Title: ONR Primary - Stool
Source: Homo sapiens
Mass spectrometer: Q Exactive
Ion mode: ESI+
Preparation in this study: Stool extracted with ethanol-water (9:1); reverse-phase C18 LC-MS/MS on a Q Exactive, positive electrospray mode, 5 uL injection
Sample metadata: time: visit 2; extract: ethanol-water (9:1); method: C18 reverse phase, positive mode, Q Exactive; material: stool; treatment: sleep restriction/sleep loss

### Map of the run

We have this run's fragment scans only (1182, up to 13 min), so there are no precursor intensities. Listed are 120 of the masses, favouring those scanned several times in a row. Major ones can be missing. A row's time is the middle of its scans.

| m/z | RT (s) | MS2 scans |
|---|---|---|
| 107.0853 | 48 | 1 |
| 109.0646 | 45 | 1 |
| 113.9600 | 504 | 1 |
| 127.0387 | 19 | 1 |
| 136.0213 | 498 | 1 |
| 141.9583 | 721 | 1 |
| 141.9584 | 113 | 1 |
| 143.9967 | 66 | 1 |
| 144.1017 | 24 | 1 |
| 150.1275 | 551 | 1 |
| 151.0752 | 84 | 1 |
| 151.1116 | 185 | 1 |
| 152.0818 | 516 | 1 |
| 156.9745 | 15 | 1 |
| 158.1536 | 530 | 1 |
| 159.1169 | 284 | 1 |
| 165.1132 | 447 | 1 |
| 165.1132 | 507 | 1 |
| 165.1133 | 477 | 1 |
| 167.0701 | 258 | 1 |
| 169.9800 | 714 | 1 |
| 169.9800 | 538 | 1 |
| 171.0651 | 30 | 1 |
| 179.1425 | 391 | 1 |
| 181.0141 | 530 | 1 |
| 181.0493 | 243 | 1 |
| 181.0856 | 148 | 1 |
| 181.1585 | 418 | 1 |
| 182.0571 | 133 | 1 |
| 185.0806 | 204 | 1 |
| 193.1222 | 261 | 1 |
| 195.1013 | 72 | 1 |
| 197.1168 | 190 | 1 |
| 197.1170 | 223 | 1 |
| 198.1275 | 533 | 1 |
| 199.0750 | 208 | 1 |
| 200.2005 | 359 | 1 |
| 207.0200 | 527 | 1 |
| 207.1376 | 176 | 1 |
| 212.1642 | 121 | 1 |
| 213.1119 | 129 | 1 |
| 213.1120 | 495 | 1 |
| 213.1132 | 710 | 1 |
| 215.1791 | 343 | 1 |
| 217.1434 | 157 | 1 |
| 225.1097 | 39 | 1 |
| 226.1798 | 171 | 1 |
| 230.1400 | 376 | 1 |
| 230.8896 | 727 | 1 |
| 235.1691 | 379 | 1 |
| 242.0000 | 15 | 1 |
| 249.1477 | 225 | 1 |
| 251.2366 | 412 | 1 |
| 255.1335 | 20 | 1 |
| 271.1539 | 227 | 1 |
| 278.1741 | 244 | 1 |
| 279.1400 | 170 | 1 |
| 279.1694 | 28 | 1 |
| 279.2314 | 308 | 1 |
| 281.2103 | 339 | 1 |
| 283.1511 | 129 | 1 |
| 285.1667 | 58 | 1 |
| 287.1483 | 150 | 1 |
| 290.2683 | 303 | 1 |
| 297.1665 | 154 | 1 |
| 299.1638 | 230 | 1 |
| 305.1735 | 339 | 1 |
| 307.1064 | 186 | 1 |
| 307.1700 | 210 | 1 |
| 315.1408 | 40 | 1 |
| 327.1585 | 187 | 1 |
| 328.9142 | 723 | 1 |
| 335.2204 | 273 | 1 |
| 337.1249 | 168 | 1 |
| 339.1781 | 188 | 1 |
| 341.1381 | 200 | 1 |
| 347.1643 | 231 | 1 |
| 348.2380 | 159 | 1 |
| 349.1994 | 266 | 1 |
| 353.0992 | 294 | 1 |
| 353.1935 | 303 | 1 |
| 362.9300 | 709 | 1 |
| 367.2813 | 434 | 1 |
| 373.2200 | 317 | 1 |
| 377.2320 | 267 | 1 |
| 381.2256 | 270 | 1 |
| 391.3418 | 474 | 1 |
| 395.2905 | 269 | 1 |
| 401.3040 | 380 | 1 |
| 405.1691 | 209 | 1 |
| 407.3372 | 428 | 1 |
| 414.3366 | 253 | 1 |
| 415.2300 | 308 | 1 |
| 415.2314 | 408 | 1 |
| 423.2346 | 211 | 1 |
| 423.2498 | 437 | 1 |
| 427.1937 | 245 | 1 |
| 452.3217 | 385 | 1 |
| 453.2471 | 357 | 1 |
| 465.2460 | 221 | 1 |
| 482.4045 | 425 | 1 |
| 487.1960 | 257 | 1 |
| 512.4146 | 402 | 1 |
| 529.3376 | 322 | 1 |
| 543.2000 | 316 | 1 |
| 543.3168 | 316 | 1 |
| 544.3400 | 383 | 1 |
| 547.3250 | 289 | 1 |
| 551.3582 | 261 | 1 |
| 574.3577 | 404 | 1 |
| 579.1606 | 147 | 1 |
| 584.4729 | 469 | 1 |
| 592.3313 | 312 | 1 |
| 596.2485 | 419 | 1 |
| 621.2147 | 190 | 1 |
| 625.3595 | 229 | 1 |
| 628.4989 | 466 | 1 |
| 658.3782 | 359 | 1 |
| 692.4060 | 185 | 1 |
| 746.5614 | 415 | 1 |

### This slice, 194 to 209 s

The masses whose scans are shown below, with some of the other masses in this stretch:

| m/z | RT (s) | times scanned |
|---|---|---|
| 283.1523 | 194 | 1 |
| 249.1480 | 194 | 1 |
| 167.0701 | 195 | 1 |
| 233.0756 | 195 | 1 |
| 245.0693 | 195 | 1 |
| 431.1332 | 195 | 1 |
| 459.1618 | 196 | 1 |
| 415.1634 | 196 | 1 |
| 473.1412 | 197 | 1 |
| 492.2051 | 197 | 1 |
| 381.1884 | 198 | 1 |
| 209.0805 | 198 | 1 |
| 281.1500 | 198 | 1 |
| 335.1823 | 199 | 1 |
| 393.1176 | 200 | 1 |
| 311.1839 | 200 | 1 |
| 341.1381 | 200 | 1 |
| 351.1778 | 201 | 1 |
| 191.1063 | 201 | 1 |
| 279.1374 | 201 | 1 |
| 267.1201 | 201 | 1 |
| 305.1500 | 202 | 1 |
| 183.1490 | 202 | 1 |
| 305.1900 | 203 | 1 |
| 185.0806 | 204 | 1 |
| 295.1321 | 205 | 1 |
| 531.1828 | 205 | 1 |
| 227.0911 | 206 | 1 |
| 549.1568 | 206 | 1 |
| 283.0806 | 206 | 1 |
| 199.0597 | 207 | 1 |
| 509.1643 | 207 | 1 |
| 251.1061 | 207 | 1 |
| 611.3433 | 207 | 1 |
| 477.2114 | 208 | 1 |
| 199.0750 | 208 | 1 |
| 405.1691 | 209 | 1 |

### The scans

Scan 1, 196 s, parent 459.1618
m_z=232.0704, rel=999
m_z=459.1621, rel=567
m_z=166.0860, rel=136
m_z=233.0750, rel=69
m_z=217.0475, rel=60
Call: C22H28NaO9+; most likely C22H28O9 as [M+Na]+. No structure assigned.
Peak formulas, by exact mass:
  459.1621 precursor
  232.0704 C11H13NaO4+•
  217.0475 C10H10NaO4+
Possible structures for C22H28O9 [M+Na]+ (probability):
  COc1cc(C(O)C(CO)Oc2c(OC)cc(C=CCO)cc2OC)cc(OC)c1O, p=49%
  not listed, p=51%

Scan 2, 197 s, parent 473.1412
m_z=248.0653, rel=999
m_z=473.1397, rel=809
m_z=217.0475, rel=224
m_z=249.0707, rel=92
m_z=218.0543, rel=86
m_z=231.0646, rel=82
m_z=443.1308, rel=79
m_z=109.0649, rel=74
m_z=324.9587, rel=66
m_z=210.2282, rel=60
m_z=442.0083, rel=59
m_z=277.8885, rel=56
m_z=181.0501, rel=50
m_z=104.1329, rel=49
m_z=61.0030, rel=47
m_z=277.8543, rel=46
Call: The ion is C22H26NaO10+. Class: Organooxygen compounds.
Peak formulas, by exact mass:
  473.1397 precursor
  443.1308 C21H24NaO9+
  248.0653 C11H13NaO5+•
  231.0646 C13H11O4+
  217.0475 C10H10NaO4+
  181.0501 C9H9O4+
  109.0649 C7H9O+

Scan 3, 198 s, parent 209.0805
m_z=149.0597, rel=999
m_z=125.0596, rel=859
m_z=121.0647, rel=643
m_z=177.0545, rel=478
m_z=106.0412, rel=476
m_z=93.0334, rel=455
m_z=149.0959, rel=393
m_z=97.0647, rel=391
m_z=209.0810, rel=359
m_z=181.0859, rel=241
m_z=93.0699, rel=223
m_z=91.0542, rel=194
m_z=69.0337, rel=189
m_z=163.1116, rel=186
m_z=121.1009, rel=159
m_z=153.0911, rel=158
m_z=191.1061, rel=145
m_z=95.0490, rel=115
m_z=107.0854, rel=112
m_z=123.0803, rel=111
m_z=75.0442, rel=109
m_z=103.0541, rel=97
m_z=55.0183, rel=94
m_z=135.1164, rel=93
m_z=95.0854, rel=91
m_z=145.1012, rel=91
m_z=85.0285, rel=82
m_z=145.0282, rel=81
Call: The ion is C11H13O4+.
Peak formulas, by exact mass:
  209.0810 precursor
  181.0859 C10H13O3+
  177.0545 C10H9O3+
  153.0911 C9H13O2+
  149.0597 C9H9O2+
  145.0282 C9H5O2+
  125.0596 C7H9O2+
  123.0803 C8H11O+
  121.1009 C9H13+
  121.0647 C8H9O+
  107.0854 C8H11+
  106.0412 C7H6O+•
  103.0541 C8H7+
  97.0647 C6H9O+
  95.0854 C7H11+
  95.0490 C6H7O+
  93.0699 C7H9+
  93.0334 C6H5O+
  91.0542 C7H7+
  85.0285 C4H5O2+
  75.0442 C3H7O2+
  69.0337 C4H5O+
  55.0183 C3H3O+

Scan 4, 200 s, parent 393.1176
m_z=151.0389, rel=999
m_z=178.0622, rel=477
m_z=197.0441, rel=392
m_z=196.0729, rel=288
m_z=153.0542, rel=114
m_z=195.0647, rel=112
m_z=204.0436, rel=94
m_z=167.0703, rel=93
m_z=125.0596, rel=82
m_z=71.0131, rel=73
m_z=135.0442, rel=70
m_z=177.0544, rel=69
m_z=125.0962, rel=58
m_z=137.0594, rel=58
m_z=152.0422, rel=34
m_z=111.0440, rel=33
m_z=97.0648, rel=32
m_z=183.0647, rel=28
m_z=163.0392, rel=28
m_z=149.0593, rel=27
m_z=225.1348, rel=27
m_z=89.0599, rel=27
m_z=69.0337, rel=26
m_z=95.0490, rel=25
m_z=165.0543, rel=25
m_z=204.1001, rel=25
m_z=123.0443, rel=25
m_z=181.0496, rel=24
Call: C19H21O9+; most likely C19H20O9 as [M+H]+. No structure assigned.
Peak formulas, by exact mass:
  197.0441 C9H9O5+
  196.0729 C10H12O4+•
  195.0647 C10H11O4+
  178.0622 C10H10O3+•
  177.0544 C10H9O3+
  167.0703 C9H11O3+
  153.0542 C8H9O3+
  151.0389 C8H7O3+
  137.0594 C8H9O2+
  135.0442 C8H7O2+
  125.0962 C8H13O+
  125.0596 C7H9O2+
  71.0131 C3H3O2+
Possible structures for C19H20O9 [M+H]+ (probability):
  COc1cc(C(=O)C(CO)Oc2c(OC)cc(C(=O)O)cc2OC)ccc1O (in silico), p=18%
  not listed, p=82%

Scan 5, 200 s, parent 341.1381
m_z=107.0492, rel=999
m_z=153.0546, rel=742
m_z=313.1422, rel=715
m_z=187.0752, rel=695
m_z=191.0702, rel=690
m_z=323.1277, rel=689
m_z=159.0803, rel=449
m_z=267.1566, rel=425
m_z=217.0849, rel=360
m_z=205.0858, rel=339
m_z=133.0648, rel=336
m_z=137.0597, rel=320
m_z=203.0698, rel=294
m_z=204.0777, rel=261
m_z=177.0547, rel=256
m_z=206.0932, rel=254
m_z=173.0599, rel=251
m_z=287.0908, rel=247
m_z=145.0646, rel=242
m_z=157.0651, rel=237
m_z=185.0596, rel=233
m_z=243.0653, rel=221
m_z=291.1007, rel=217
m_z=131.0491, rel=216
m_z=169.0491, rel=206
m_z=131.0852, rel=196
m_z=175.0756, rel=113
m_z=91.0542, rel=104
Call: The ion is C20H21O5+.
Peak formulas, by exact mass:
  323.1277 C20H19O4+
  313.1422 C19H21O4+
  291.1007 C19H15O3+
  287.0908 C16H15O5+
  243.0653 C14H11O4+
  217.0849 C13H13O3+
  206.0932 C12H14O3+•
  205.0858 C12H13O3+
  204.0777 C12H12O3+•
  203.0698 C12H11O3+
  191.0702 C11H11O3+
  187.0752 C12H11O2+
  185.0596 C12H9O2+
  177.0547 C10H9O3+
  175.0756 C11H11O2+
  173.0599 C11H9O2+
  169.0491 C8H9O4+
  159.0803 C11H11O+
  157.0651 C11H9O+
  153.0546 C8H9O3+
  145.0646 C10H9O+
  137.0597 C8H9O2+
  133.0648 C9H9O+
  131.0852 C10H11+
  131.0491 C9H7O+
  107.0492 C7H7O+
  91.0542 C7H7+

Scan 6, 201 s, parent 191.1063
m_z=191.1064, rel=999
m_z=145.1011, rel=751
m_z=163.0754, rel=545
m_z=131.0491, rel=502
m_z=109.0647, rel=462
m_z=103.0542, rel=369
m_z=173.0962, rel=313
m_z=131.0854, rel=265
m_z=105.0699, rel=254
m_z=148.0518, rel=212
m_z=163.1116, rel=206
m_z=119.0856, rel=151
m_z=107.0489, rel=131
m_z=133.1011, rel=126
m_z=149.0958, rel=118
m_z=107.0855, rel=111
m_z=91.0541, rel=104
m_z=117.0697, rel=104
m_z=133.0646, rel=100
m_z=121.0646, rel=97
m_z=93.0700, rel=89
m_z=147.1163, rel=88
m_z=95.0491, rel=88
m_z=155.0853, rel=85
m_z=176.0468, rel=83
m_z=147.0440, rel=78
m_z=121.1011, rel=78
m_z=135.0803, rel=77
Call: The ion is C12H15O2+.
Peak formulas, by exact mass:
  191.1064 precursor
  173.0962 C12H13O+
  163.1116 C11H15O+
  163.0754 C10H11O2+
  155.0853 C12H11+
  149.0958 C10H13O+
  148.0518 C9H8O2+•
  147.1163 C11H15+
  147.0440 C9H7O2+
  145.1011 C11H13+
  135.0803 C9H11O+
  133.1011 C10H13+
  133.0646 C9H9O+
  131.0854 C10H11+
  131.0491 C9H7O+
  121.1011 C9H13+
  121.0646 C8H9O+
  119.0856 C9H11+
  117.0697 C9H9+
  109.0647 C7H9O+
  107.0855 C8H11+
  107.0489 C7H7O+
  105.0699 C8H9+
  103.0542 C8H7+
  95.0491 C6H7O+
  93.0700 C7H9+
  91.0541 C7H7+
Possible structures for C12H14O2 [M+H]+ (probability):
  Ligustilide, CCCC=C1OC(=O)C2=C1CCC=C2, p=17%
  not listed, p=83%

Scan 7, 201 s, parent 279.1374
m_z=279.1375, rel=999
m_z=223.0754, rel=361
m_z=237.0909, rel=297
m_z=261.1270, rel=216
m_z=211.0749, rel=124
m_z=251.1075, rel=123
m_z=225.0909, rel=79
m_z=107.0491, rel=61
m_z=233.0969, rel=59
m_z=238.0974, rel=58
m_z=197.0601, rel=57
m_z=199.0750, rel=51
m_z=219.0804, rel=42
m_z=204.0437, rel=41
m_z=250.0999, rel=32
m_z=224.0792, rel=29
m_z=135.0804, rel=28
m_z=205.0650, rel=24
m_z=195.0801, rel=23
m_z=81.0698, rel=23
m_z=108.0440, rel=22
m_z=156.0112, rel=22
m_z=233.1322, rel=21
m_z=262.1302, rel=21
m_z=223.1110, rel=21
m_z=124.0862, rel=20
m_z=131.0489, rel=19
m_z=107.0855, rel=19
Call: The ion is C19H19O2+.
Peak formulas, by exact mass:
  279.1375 precursor
  261.1270 C19H17O+
  237.0909 C16H13O2+
  233.1322 C18H17+
  233.0969 C17H13O+
  225.0909 C15H13O2+
  223.1110 C16H15O+
  223.0754 C15H11O2+
  219.0804 C16H11O+
  211.0749 C14H11O2+
  205.0650 C15H9O+
  199.0750 C13H11O2+
  197.0601 C13H9O2+
  195.0801 C14H11O+
  135.0804 C9H11O+
  131.0489 C9H7O+
  107.0855 C8H11+
  107.0491 C7H7O+
  81.0698 C6H9+

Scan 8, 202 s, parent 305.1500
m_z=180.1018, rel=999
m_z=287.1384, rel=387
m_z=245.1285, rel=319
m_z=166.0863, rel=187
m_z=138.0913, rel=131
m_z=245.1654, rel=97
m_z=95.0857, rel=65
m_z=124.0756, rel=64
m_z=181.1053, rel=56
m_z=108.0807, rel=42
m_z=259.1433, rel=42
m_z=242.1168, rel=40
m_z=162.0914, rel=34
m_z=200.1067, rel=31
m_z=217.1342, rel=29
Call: C16H21N2O4+; most likely C16H20N2O4 as [M+H]+. No structure assigned.
Peak formulas, by exact mass:
  287.1384 C16H19N2O3+
  259.1433 C15H19N2O2+
  245.1285 C14H17N2O2+
  242.1168 C15H16NO2+
  180.1018 C10H14NO2+
  166.0863 C9H12NO2+
  138.0913 C8H12NO+
  124.0756 C7H10NO+
  108.0807 C7H10N+
  95.0857 C7H11+

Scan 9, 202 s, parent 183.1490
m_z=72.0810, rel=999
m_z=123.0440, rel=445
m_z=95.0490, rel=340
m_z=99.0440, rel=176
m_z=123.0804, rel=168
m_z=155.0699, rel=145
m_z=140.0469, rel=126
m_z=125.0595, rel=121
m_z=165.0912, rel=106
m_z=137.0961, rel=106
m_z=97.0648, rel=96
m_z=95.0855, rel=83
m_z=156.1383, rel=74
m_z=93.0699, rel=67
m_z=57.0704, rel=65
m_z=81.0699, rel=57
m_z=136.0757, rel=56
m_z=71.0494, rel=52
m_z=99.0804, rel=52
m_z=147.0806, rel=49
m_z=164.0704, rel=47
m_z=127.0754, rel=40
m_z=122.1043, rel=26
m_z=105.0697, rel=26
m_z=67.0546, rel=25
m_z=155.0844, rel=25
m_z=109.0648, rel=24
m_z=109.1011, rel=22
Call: C10H19N2O+; most likely C10H18N2O as [M+H]+. No structure assigned.
Peak formulas, by exact mass:
  156.1383 C9H18NO+
  137.0961 C9H13O+
  123.0804 C8H11O+
  99.0804 C6H11O+
  97.0648 C6H9O+
  95.0855 C7H11+
  95.0490 C6H7O+
  93.0699 C7H9+
  81.0699 C6H9+
  72.0810 C4H10N+
  71.0494 C4H7O+
  57.0704 C4H9+

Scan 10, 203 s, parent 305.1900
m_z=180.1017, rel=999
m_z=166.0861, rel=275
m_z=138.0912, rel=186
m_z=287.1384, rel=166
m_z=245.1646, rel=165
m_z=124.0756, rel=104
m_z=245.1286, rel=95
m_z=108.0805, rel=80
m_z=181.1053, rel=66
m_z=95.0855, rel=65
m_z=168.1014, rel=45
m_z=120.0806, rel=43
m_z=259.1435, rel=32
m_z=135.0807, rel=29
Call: Fragments with one fitting formula: 95.0855 C7H11+.

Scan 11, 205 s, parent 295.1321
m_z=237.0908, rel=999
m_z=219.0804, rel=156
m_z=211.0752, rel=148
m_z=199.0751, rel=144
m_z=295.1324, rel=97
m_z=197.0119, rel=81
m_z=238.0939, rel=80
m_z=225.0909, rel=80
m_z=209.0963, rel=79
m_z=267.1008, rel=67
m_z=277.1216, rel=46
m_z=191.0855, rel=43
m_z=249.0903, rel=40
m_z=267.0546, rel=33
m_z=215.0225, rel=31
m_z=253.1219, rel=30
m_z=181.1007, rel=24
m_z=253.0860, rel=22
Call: The ion is C19H19O3+.
Peak formulas, by exact mass:
  295.1324 precursor
  277.1216 C19H17O2+
  267.1008 C17H15O3+
  237.0908 C16H13O2+
  225.0909 C15H13O2+
  219.0804 C16H11O+
  211.0752 C14H11O2+
  209.0963 C15H13O+
  199.0751 C13H11O2+
  191.0855 C15H11+

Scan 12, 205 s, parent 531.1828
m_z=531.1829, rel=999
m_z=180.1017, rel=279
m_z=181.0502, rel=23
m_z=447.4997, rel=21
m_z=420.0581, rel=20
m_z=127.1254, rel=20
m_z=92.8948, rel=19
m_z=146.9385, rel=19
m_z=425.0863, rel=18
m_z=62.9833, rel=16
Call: Tentative composition C25H32NaO11+. A better scan would help confirm this.

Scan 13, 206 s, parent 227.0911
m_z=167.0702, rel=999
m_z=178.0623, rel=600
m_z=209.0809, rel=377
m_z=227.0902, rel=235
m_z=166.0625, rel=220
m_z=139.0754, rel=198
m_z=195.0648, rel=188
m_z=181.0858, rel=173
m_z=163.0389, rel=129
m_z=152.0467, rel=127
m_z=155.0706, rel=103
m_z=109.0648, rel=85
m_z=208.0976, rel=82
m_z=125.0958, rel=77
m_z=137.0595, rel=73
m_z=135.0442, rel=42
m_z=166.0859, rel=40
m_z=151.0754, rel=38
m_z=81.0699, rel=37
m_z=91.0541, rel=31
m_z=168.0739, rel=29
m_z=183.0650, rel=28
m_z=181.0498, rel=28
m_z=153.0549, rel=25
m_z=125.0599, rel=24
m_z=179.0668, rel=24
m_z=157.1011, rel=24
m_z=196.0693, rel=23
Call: C11H15O5+; most likely C11H14O5 as [M+H]+. No structure assigned.
Peak formulas, by exact mass:
  227.0902 precursor
  209.0809 C11H13O4+
  195.0648 C10H11O4+
  181.0858 C10H13O3+
  178.0623 C10H10O3+•
  167.0702 C9H11O3+
  166.0625 C9H10O3+•
  163.0389 C9H7O3+
  155.0706 C8H11O3+
  152.0467 C8H8O3+•
  139.0754 C8H11O2+
  137.0595 C8H9O2+
  135.0442 C8H7O2+
  125.0958 C8H13O+
  109.0648 C7H9O+

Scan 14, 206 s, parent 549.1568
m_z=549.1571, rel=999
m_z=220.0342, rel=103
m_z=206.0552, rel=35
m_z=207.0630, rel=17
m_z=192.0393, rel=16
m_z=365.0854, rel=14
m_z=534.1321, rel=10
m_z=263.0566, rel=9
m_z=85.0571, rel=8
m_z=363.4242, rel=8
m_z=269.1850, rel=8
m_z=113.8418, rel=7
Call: Tentative composition C24H30NaO13+.
Peak formulas, by exact mass:
  549.1571 precursor
  365.0854 C17H17O9+
  220.0342 C9H9NaO5+•
  207.0630 C9H12NaO4+
  206.0552 C9H11NaO4+•
  192.0393 C8H9NaO4+•
Possible structures for C24H30O13 [M+Na]+ (probability):
  COc1cc(C(=O)OCC2OC(Oc3cc(OC)c(OC)c(OC)c3)C(O)C(O)C2O)cc(OC)c1O, p=14%
  COc1cc(OC)c(OC2OC(COC(=O)c3cc(OC)c(O)c(OC)c3)C(O)C(O)C2O)c(OC)c1 (in silico), p=6%
  COc1cc(C(=O)OCC2CC(O)C(O)C(Oc3cc(OC)c(OC)c(OC)c3)O2)c(O)c(OC)c1O (in silico), p=3%
  not listed, p=77%

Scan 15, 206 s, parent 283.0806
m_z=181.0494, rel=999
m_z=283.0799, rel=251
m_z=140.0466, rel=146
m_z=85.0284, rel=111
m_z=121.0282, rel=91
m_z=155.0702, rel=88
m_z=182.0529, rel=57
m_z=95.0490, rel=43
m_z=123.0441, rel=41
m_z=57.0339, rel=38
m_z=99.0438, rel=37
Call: C13H15O7+; most likely C13H14O7 as [M+H]+. No structure assigned. Class: Benzene and substituted derivatives.
Peak formulas, by exact mass:
  283.0799 precursor
  181.0494 C9H9O4+
  155.0702 C8H11O3+
  140.0466 C7H8O3+•
  123.0441 C7H7O2+
  121.0282 C7H5O2+
  95.0490 C6H7O+
  85.0284 C4H5O2+
Possible structures for C13H14O7 [M+H]+ (probability):
  COc1cc(C(=O)OC2COC(=O)C2)cc(OC)c1O (in silico), p=19%
  not listed, p=81%

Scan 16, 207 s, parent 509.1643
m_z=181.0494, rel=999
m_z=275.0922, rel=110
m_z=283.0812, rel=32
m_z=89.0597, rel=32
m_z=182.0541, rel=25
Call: C24H29O12+; most likely C24H28O12 as [M+H]+. No structure assigned.
Peak formulas, by exact mass:
  275.0922 C15H15O5+
  181.0494 C9H9O4+

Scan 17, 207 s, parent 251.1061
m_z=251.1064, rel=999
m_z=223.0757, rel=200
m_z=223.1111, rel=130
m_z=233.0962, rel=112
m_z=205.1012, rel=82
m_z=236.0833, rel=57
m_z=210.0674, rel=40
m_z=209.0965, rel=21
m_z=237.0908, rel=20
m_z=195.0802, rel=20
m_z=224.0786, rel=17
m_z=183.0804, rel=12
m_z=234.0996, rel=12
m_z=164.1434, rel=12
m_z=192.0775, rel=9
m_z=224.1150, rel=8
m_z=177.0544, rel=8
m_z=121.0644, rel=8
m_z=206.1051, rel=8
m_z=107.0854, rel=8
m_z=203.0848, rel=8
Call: The ion is C17H15O2+.
Peak formulas, by exact mass:
  251.1064 precursor
  237.0908 C16H13O2+
  236.0833 C16H12O2+•
  233.0962 C17H13O+
  223.1111 C16H15O+
  223.0757 C15H11O2+
  210.0674 C14H10O2+•
  209.0965 C15H13O+
  205.1012 C16H13+
  195.0802 C14H11O+
  183.0804 C13H11O+

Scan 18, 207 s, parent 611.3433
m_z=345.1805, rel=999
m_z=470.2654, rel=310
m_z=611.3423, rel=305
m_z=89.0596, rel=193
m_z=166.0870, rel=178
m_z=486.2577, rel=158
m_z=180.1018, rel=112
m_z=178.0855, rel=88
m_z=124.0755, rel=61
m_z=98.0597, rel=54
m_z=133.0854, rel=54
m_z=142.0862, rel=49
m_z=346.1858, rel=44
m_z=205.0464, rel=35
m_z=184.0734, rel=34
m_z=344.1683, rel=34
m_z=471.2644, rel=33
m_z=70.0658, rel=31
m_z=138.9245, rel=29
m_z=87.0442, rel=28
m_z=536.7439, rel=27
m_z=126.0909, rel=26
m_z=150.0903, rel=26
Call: C33H47N4O7+; most likely C33H46N4O7 as [M+H]+. No structure assigned.
Peak formulas, by exact mass:
  611.3423 precursor
  470.2654 C26H36N3O5+
  345.1805 C19H25N2O4+
  180.1018 C10H14NO2+
  178.0855 C10H12NO2+
  166.0870 C9H12NO2+
  142.0862 C7H12NO2+
  124.0755 C7H10NO+
  98.0597 C5H8NO+
Possible structures for C33H46N4O7 [M+H]+ (probability):
  CCC1C(C=C2NC(Cc3[nH]c(CC4NC(=O)C(C(C)O)=C4C)c(C)c3CCC(=O)O)=C(CCC(=O)O)C2C)NC(=O)C1C, p=9%
  CCC1C(CC2=NC(Cc3[nH]c(CC4NC(=O)C(CCO)=C4C)c(C)c3CCC(=O)O)C(CCC(=O)O)=C2C)NC(=O)C1C (in silico), p=7%
  CCC1=C(C)C(Cc2[nH]c(Cc3[nH]c(CC4NC(=O)C(C)C4CCO)c(C)c3CCC(=O)O)c(CCC(=O)O)c2C)NC1=O (in silico), p=4%
  not listed, p=80%

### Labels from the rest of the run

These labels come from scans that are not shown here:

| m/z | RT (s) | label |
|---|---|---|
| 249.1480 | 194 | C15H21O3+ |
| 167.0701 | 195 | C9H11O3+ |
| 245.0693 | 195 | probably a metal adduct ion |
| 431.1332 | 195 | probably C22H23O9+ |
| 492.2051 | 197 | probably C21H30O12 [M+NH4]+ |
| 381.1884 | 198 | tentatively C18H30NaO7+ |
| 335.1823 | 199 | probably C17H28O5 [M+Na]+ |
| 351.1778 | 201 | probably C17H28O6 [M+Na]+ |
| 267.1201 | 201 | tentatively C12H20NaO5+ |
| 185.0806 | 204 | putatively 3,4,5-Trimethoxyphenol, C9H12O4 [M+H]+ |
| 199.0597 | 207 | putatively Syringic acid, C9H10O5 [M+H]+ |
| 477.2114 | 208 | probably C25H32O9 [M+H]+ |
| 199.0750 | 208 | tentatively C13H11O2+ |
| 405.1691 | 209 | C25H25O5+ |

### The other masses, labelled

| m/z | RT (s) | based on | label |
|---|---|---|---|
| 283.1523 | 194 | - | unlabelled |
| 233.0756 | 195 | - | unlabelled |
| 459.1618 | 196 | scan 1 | probably C22H28O9 [M+Na]+ |
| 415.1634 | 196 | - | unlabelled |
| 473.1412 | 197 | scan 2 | C22H26NaO10+ |
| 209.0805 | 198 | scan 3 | C11H13O4+ |
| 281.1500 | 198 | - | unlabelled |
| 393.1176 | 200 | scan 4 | probably C19H20O9 [M+H]+ |
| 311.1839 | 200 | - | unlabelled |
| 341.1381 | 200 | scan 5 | C20H21O5+ |
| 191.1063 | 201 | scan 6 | C12H15O2+ |
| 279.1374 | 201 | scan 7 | C19H19O2+ |
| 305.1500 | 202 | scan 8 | probably C16H20N2O4 [M+H]+ |
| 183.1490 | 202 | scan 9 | probably C10H18N2O [M+H]+ |
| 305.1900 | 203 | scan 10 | unlabelled |
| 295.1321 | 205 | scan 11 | C19H19O3+ |
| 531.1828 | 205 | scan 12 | tentatively C25H32NaO11+ |
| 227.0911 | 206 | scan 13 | probably C11H14O5 [M+H]+ |
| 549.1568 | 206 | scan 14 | tentatively C24H30NaO13+ |
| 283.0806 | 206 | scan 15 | probably C13H14O7 [M+H]+ |
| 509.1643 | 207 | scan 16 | probably C24H28O12 [M+H]+ |
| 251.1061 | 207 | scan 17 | C17H15O2+ |
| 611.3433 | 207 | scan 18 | probably C33H46N4O7 [M+H]+ |